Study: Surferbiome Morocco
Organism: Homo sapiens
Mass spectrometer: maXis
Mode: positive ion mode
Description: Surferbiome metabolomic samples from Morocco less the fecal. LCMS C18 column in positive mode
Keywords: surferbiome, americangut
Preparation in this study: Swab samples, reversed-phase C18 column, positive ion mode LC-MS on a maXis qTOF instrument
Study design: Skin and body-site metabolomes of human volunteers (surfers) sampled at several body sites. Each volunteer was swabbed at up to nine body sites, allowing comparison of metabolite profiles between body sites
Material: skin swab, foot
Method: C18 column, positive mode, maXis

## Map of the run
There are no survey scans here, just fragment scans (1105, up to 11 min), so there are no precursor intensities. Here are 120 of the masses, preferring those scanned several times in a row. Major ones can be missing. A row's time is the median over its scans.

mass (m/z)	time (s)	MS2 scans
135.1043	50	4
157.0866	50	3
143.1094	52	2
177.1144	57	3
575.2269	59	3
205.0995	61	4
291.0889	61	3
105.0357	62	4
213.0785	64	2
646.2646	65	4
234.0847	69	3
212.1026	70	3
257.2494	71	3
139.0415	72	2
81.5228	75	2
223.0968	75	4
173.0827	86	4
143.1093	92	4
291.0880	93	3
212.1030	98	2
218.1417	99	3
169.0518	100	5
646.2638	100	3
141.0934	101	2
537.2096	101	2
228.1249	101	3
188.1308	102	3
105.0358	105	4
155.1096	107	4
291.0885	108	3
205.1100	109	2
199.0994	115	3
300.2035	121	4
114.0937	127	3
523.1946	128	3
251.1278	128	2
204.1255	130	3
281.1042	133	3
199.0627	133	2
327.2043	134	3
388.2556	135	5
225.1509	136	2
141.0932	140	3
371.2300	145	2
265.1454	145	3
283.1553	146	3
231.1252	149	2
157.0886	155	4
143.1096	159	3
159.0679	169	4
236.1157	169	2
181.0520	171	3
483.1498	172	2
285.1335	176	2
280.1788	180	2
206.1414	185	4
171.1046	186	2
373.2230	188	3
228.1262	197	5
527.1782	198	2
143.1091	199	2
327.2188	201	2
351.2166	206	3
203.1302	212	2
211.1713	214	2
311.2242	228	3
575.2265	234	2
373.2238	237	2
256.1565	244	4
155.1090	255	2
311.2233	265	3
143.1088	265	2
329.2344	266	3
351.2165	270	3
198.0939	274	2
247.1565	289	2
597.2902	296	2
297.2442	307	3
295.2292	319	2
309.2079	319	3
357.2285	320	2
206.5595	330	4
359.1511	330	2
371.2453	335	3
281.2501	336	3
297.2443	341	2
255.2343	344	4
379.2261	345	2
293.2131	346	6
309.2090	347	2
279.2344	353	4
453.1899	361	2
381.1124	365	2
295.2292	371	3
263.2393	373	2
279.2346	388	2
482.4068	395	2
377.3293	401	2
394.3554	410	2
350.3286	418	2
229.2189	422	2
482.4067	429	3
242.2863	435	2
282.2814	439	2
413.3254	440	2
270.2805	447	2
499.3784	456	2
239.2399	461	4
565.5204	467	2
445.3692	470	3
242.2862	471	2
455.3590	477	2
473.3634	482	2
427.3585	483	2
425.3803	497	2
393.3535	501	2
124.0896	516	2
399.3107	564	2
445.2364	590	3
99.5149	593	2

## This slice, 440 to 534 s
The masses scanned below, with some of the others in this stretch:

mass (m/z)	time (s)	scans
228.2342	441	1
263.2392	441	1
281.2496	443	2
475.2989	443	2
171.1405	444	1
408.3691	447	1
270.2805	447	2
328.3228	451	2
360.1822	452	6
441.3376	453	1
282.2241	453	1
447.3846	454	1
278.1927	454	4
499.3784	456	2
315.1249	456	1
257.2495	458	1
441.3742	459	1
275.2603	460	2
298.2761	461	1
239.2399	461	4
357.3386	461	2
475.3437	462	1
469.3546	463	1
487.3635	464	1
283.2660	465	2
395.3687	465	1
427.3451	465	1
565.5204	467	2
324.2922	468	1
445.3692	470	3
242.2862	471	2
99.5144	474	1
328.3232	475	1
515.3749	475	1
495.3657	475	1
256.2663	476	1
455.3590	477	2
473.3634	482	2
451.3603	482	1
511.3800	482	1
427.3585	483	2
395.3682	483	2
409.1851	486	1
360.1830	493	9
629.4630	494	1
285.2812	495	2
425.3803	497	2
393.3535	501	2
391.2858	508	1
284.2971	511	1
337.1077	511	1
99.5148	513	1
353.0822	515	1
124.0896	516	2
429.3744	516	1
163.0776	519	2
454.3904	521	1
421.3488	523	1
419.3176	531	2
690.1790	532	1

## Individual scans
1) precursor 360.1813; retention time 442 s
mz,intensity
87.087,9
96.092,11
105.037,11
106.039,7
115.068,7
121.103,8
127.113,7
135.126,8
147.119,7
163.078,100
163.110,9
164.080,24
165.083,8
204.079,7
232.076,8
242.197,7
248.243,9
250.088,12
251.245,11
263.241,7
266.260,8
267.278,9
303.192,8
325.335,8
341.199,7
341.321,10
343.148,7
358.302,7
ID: Best ion formula, uncertain: C20H26NO5+. A better scan would help confirm this. (p = 0.82)

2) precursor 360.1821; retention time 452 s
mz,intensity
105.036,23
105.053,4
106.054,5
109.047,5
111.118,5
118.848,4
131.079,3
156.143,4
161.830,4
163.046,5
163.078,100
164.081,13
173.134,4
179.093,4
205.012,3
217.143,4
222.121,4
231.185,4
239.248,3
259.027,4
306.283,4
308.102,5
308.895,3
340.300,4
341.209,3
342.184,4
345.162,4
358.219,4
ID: The ion is C20H26NO5+. (p = 0.92)

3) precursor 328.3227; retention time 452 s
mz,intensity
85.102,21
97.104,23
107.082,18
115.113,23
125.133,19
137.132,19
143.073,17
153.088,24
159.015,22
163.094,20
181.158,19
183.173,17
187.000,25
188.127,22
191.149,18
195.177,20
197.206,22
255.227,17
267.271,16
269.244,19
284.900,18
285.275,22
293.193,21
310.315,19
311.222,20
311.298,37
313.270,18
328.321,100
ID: Mass differences fit NH3 to 311.298, H2O to 310.315. The ion is C20H42NO2+. Much of the strong signal is not assigned to this ion.

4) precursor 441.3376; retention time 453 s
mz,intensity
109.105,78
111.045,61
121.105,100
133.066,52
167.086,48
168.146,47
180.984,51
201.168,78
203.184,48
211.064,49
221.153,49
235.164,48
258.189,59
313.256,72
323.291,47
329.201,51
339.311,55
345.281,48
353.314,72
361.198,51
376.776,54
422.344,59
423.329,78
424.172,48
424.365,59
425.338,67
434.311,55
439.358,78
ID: Mass differences fit H2O to 423.329. Best ion formula, uncertain: C29H45O3+. A better scan would help confirm this. Much of the strong signal is not assigned to this ion.

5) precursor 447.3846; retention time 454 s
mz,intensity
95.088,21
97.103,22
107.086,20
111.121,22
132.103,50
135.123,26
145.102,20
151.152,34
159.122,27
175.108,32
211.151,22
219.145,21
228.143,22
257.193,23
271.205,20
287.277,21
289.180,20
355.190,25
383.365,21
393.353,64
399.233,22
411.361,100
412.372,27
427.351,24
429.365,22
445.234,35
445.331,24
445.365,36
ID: Mass differences fit 2 H2O to 411.361, 3 H2O to 393.353. Best ion formula, uncertain: C29H51O3+. Another ion of the same compound would help confirm this. Much of the strong signal is not assigned to this ion.

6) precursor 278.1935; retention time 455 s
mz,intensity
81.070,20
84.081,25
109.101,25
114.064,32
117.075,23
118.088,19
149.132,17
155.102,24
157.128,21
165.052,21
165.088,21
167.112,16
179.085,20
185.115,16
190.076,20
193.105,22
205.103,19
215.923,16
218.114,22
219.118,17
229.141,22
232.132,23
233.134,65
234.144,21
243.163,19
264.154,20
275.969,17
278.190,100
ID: Mass differences fit C3H9N to 219.118. Best ion formula, uncertain: C20H24N+. A better scan would help confirm this.

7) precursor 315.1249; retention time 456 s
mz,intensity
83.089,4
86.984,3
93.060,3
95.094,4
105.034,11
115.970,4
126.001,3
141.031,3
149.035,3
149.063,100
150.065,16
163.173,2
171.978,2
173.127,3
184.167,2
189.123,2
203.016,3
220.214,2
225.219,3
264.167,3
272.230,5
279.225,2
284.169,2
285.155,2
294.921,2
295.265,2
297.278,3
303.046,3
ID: Tentatively Diethylene glycol dibenzoate, O=C(OCCOCCOC(=O)c1ccccc1)c1ccccc1 or a related isomer (C18H18O5, [M+H]+). A better scan would help confirm this. (p = 0.53).
Ranked candidates for C18H18O5 [M+H]+:
Diethylene glycol dibenzoate, O=C(OCCOCCOC(=O)c1ccccc1)c1ccccc1 0.31
something else 0.69

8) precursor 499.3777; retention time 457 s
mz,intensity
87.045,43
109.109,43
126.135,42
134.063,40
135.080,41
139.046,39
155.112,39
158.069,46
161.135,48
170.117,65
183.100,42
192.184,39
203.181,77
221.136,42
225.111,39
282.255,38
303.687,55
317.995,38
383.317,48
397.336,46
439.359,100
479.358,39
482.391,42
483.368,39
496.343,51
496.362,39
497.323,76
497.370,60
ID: Mass differences fit C2H4O2 to 439.359. Best ion formula, uncertain: C30H52NaO4+. The call may need more than this one scan.

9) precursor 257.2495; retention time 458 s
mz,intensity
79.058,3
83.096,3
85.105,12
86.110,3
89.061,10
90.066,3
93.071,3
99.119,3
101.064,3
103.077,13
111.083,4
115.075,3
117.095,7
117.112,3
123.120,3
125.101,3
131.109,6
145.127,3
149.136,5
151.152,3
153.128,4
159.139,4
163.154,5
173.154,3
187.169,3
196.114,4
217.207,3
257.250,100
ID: The ion is C16H33O2+.

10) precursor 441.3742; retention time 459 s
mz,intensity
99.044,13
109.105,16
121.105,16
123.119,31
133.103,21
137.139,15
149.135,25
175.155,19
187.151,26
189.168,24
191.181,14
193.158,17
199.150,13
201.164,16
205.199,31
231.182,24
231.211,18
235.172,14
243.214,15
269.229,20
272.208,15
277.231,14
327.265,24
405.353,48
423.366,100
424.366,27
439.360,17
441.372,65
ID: The ion is C30H49O2+. (p = 0.98)

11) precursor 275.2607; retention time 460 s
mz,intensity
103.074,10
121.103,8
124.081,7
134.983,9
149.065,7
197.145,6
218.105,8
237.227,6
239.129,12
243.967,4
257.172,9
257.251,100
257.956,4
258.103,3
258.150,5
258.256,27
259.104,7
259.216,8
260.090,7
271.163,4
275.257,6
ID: Mass differences fit H2O to 257.251. Candidate ion formulas, none certain: C16H35O3+ 0.77. Top candidate: [M+H]+ of C16H34O3.

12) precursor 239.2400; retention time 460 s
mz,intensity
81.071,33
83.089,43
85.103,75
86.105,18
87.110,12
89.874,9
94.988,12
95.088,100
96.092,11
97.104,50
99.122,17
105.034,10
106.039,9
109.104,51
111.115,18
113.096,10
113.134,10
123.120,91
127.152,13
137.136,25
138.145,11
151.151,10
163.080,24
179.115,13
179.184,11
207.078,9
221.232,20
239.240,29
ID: Mass differences fit H2O to 221.232. Best ion formula, uncertain: C16H31O+. Much of the strong signal is not assigned to this ion.

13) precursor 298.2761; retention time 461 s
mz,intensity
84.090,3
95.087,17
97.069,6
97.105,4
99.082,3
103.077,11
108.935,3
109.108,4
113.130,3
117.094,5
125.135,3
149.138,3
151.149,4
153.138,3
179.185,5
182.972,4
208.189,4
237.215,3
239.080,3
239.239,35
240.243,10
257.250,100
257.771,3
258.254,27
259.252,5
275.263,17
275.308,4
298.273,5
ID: Best ion formula, uncertain: C18H36NO2+. A better scan would help confirm this. (p = 0.83)

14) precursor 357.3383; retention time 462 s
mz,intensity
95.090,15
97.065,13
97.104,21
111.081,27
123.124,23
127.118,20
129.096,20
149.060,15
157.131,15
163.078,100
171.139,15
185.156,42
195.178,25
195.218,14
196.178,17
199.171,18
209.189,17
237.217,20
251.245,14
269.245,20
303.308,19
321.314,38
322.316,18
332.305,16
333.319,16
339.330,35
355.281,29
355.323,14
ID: Mass differences fit H2O to 339.330, 3 H2O to 303.308. Best ion formula, uncertain: C22H45O3+. Much of the strong signal is not assigned to this ion.

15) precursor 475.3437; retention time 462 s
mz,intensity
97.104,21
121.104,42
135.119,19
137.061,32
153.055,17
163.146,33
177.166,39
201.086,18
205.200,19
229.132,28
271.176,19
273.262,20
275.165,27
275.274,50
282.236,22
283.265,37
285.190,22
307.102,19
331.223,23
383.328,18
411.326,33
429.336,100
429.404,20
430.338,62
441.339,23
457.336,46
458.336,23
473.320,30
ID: Mass differences fit H2O to 457.336, CH2O2 to 429.336, CH2O2 + H2O to 411.326. Best ion formula, uncertain: C29H47O5+. (p = 0.74)

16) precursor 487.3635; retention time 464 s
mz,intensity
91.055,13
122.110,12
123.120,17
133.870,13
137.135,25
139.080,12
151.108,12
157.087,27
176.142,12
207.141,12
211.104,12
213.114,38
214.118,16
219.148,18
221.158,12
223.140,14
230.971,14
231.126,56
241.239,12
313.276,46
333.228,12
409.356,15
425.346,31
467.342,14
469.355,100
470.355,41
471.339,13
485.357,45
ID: Mass differences fit H2O to 469.355. Small ions: 151.108 C5H15N2O3+. Candidate ion formulas, none certain: C28H47N4O3+ 0.08.

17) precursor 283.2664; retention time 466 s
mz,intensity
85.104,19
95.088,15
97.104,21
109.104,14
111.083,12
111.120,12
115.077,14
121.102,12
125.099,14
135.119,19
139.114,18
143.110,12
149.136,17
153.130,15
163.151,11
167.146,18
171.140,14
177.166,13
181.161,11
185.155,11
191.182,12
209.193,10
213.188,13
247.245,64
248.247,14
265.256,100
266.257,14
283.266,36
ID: The ion is C18H35O2+. (p = 1.00)

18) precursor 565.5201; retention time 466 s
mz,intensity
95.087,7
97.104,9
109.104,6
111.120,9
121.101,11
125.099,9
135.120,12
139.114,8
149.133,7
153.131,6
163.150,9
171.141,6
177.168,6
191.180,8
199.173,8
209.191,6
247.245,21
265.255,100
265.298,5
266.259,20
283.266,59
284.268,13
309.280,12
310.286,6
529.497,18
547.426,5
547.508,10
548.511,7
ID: The ion is C36H69O4+. (p = 1.00)

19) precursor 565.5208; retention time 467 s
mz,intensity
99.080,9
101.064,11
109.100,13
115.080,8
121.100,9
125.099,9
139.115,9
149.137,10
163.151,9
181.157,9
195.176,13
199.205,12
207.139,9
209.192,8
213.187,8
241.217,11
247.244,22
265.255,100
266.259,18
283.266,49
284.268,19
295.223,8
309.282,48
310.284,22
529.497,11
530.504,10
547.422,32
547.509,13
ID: The ion is C36H69O4+. (p = 1.00)

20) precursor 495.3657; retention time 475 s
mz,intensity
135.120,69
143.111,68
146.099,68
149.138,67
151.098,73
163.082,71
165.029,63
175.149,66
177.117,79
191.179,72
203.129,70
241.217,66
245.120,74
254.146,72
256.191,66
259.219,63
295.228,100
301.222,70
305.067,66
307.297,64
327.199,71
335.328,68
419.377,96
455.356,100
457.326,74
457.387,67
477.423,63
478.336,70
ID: Best ion formula, uncertain: C27H52NaO6+. Another ion of the same compound would help confirm this.

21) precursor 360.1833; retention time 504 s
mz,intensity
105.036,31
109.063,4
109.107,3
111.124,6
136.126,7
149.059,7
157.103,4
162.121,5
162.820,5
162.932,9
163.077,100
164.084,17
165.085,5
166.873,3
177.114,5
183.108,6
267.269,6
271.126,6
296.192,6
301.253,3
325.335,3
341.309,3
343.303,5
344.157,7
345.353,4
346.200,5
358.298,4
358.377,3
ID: The ion is C20H26NO5+. (p = 0.93)

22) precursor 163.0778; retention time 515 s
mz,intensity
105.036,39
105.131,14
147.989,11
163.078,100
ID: The ion is C10H11O2+. Possibly formed in the source. (p = 0.93)

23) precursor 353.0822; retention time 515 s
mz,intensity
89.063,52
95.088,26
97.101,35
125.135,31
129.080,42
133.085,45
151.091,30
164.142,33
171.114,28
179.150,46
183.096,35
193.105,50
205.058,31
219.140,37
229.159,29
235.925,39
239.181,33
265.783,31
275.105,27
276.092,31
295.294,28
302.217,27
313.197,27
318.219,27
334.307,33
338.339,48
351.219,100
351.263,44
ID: Small ions: 97.101 C7H13+, 95.088 C7H11+.

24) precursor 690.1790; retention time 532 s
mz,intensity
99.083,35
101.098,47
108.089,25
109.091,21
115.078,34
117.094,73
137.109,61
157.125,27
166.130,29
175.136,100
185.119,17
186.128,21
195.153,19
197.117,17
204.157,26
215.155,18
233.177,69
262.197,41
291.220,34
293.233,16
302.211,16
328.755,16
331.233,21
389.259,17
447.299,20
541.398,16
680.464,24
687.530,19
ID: Small ions: 115.078 C6H11O2+.

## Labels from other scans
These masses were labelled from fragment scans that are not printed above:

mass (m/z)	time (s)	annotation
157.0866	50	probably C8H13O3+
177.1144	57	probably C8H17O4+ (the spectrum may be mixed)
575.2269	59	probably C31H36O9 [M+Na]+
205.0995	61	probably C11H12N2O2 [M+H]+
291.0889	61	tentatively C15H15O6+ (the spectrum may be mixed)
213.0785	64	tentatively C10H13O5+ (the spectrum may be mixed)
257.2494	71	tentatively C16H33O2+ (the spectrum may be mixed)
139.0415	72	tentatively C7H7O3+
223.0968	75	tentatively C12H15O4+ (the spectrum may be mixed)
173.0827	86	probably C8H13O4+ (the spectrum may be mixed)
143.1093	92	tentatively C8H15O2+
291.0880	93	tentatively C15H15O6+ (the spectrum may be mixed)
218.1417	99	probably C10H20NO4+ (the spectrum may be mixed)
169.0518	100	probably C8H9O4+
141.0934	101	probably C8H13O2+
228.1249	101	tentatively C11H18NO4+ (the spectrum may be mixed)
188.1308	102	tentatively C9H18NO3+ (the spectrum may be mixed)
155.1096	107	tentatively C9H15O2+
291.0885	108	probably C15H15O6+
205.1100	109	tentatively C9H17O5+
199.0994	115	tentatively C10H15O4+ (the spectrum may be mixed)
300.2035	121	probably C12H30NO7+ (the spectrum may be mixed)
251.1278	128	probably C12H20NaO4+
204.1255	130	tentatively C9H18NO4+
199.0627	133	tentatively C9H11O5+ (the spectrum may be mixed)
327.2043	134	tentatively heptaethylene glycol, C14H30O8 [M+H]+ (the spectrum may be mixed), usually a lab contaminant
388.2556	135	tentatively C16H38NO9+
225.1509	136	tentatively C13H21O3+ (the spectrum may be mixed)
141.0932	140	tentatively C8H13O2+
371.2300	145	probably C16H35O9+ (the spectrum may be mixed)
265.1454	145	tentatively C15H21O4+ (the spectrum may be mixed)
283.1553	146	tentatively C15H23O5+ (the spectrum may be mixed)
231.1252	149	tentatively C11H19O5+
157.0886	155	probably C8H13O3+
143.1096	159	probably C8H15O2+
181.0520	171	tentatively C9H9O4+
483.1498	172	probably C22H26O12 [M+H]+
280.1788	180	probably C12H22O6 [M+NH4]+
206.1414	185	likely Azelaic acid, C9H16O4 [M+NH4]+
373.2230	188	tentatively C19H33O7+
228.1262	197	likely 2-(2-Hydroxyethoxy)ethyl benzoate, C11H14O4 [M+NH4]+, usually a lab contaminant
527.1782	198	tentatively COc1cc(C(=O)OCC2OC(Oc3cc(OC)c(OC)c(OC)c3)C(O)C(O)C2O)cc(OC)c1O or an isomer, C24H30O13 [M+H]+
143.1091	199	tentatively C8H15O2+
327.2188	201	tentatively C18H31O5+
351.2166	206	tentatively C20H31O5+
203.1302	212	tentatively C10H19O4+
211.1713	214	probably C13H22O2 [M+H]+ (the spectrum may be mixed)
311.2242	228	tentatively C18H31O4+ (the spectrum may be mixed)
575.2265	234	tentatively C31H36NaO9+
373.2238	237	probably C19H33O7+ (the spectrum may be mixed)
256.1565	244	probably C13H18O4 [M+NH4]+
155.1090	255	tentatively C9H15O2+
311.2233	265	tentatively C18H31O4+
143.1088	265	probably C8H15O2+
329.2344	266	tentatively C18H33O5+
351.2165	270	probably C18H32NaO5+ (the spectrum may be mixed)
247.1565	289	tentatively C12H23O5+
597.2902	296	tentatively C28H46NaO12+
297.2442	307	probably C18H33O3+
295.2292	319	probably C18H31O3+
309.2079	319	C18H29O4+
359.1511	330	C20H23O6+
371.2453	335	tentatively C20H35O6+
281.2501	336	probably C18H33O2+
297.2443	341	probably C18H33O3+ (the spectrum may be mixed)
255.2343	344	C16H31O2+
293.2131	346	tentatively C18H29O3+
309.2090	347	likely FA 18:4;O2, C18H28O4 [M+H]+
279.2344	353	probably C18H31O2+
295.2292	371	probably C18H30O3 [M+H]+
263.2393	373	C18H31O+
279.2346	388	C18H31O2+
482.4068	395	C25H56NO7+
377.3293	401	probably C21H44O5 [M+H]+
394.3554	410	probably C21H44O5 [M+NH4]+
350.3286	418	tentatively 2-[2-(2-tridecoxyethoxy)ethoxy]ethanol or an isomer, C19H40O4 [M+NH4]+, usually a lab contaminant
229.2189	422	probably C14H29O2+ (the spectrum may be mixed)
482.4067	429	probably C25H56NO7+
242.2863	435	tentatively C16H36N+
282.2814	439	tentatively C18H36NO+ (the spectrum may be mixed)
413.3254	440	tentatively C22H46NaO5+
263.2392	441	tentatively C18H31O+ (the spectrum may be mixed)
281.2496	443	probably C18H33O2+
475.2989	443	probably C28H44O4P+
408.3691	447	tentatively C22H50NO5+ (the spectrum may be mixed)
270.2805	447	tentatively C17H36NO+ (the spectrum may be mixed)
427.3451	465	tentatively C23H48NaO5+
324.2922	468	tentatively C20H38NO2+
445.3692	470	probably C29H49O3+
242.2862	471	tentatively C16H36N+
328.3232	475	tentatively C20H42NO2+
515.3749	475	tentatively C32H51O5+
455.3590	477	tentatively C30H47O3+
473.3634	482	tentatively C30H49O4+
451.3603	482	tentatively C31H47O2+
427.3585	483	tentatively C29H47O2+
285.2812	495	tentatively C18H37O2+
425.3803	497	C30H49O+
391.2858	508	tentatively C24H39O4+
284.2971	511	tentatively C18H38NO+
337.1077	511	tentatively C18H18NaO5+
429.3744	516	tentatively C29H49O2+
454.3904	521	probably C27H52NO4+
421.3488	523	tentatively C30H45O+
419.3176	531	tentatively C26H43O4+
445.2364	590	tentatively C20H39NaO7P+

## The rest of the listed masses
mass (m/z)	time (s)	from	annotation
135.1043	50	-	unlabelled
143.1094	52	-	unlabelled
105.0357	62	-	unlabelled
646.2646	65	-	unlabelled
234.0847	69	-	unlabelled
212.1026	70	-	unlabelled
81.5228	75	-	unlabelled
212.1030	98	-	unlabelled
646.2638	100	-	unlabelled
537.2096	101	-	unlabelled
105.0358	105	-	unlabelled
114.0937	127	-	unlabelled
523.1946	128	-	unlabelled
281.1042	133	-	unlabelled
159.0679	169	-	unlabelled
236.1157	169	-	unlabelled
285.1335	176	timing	probably [M+Na]+ of the molecule that gives 280.1788 (C12H22O6)
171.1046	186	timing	probably [M+H-H2O]+ of the molecule that gives 206.1414 (likely Azelaic acid)
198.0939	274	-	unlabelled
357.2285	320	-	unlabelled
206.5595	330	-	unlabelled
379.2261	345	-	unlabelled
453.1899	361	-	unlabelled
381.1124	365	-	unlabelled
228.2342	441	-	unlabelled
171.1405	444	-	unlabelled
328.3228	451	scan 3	probably C20H42NO2+ (the spectrum may be mixed)
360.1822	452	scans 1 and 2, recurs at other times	tentatively C20H26NO5+ (perhaps background, or a peak's tail)
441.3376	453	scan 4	tentatively C29H45O3+ (the spectrum may be mixed)
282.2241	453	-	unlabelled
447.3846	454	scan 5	tentatively C29H51O3+ (the spectrum may be mixed)
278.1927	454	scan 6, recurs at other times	tentatively C20H24N+ (perhaps background, or a peak's tail)
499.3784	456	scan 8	tentatively C30H52NaO4+
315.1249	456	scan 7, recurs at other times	tentatively Diethylene glycol dibenzoate or an isomer, C18H18O5 [M+H]+, usually a lab contaminant (perhaps background, or a peak's tail)
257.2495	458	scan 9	probably C16H33O2+
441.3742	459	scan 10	C30H49O2+
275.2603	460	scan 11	unlabelled
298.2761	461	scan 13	tentatively C18H36NO2+
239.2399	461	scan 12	tentatively C16H31O+ (the spectrum may be mixed)
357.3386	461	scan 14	tentatively C22H45O3+ (the spectrum may be mixed)
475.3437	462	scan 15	tentatively C29H47O5+
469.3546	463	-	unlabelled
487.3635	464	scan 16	unlabelled
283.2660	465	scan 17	C18H35O2+
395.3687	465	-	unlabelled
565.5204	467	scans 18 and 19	C36H69O4+
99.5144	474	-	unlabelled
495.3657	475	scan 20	tentatively C27H52NaO6+
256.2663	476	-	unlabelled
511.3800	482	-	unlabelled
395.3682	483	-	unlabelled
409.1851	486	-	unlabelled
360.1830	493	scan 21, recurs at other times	C20H26NO5+ (perhaps background, or a peak's tail)
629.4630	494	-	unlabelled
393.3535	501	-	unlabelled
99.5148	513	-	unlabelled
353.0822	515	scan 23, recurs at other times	unlabelled (perhaps background, or a peak's tail)
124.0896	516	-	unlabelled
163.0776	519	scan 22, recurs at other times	probably C10H11O2+ (perhaps background, or a peak's tail)
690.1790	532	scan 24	unlabelled
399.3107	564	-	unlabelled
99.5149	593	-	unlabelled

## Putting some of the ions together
- At 180 s, 2 masses probably come from one molecule, C12H22O6: 280.1788 [M+NH4]+ and 285.1335 [M+Na]+.
- At 185 s, 2 masses probably come from one molecule, likely Azelaic acid (C9H16O4): 206.1414 [M+NH4]+ and 171.1046 [M+H-H2O]+.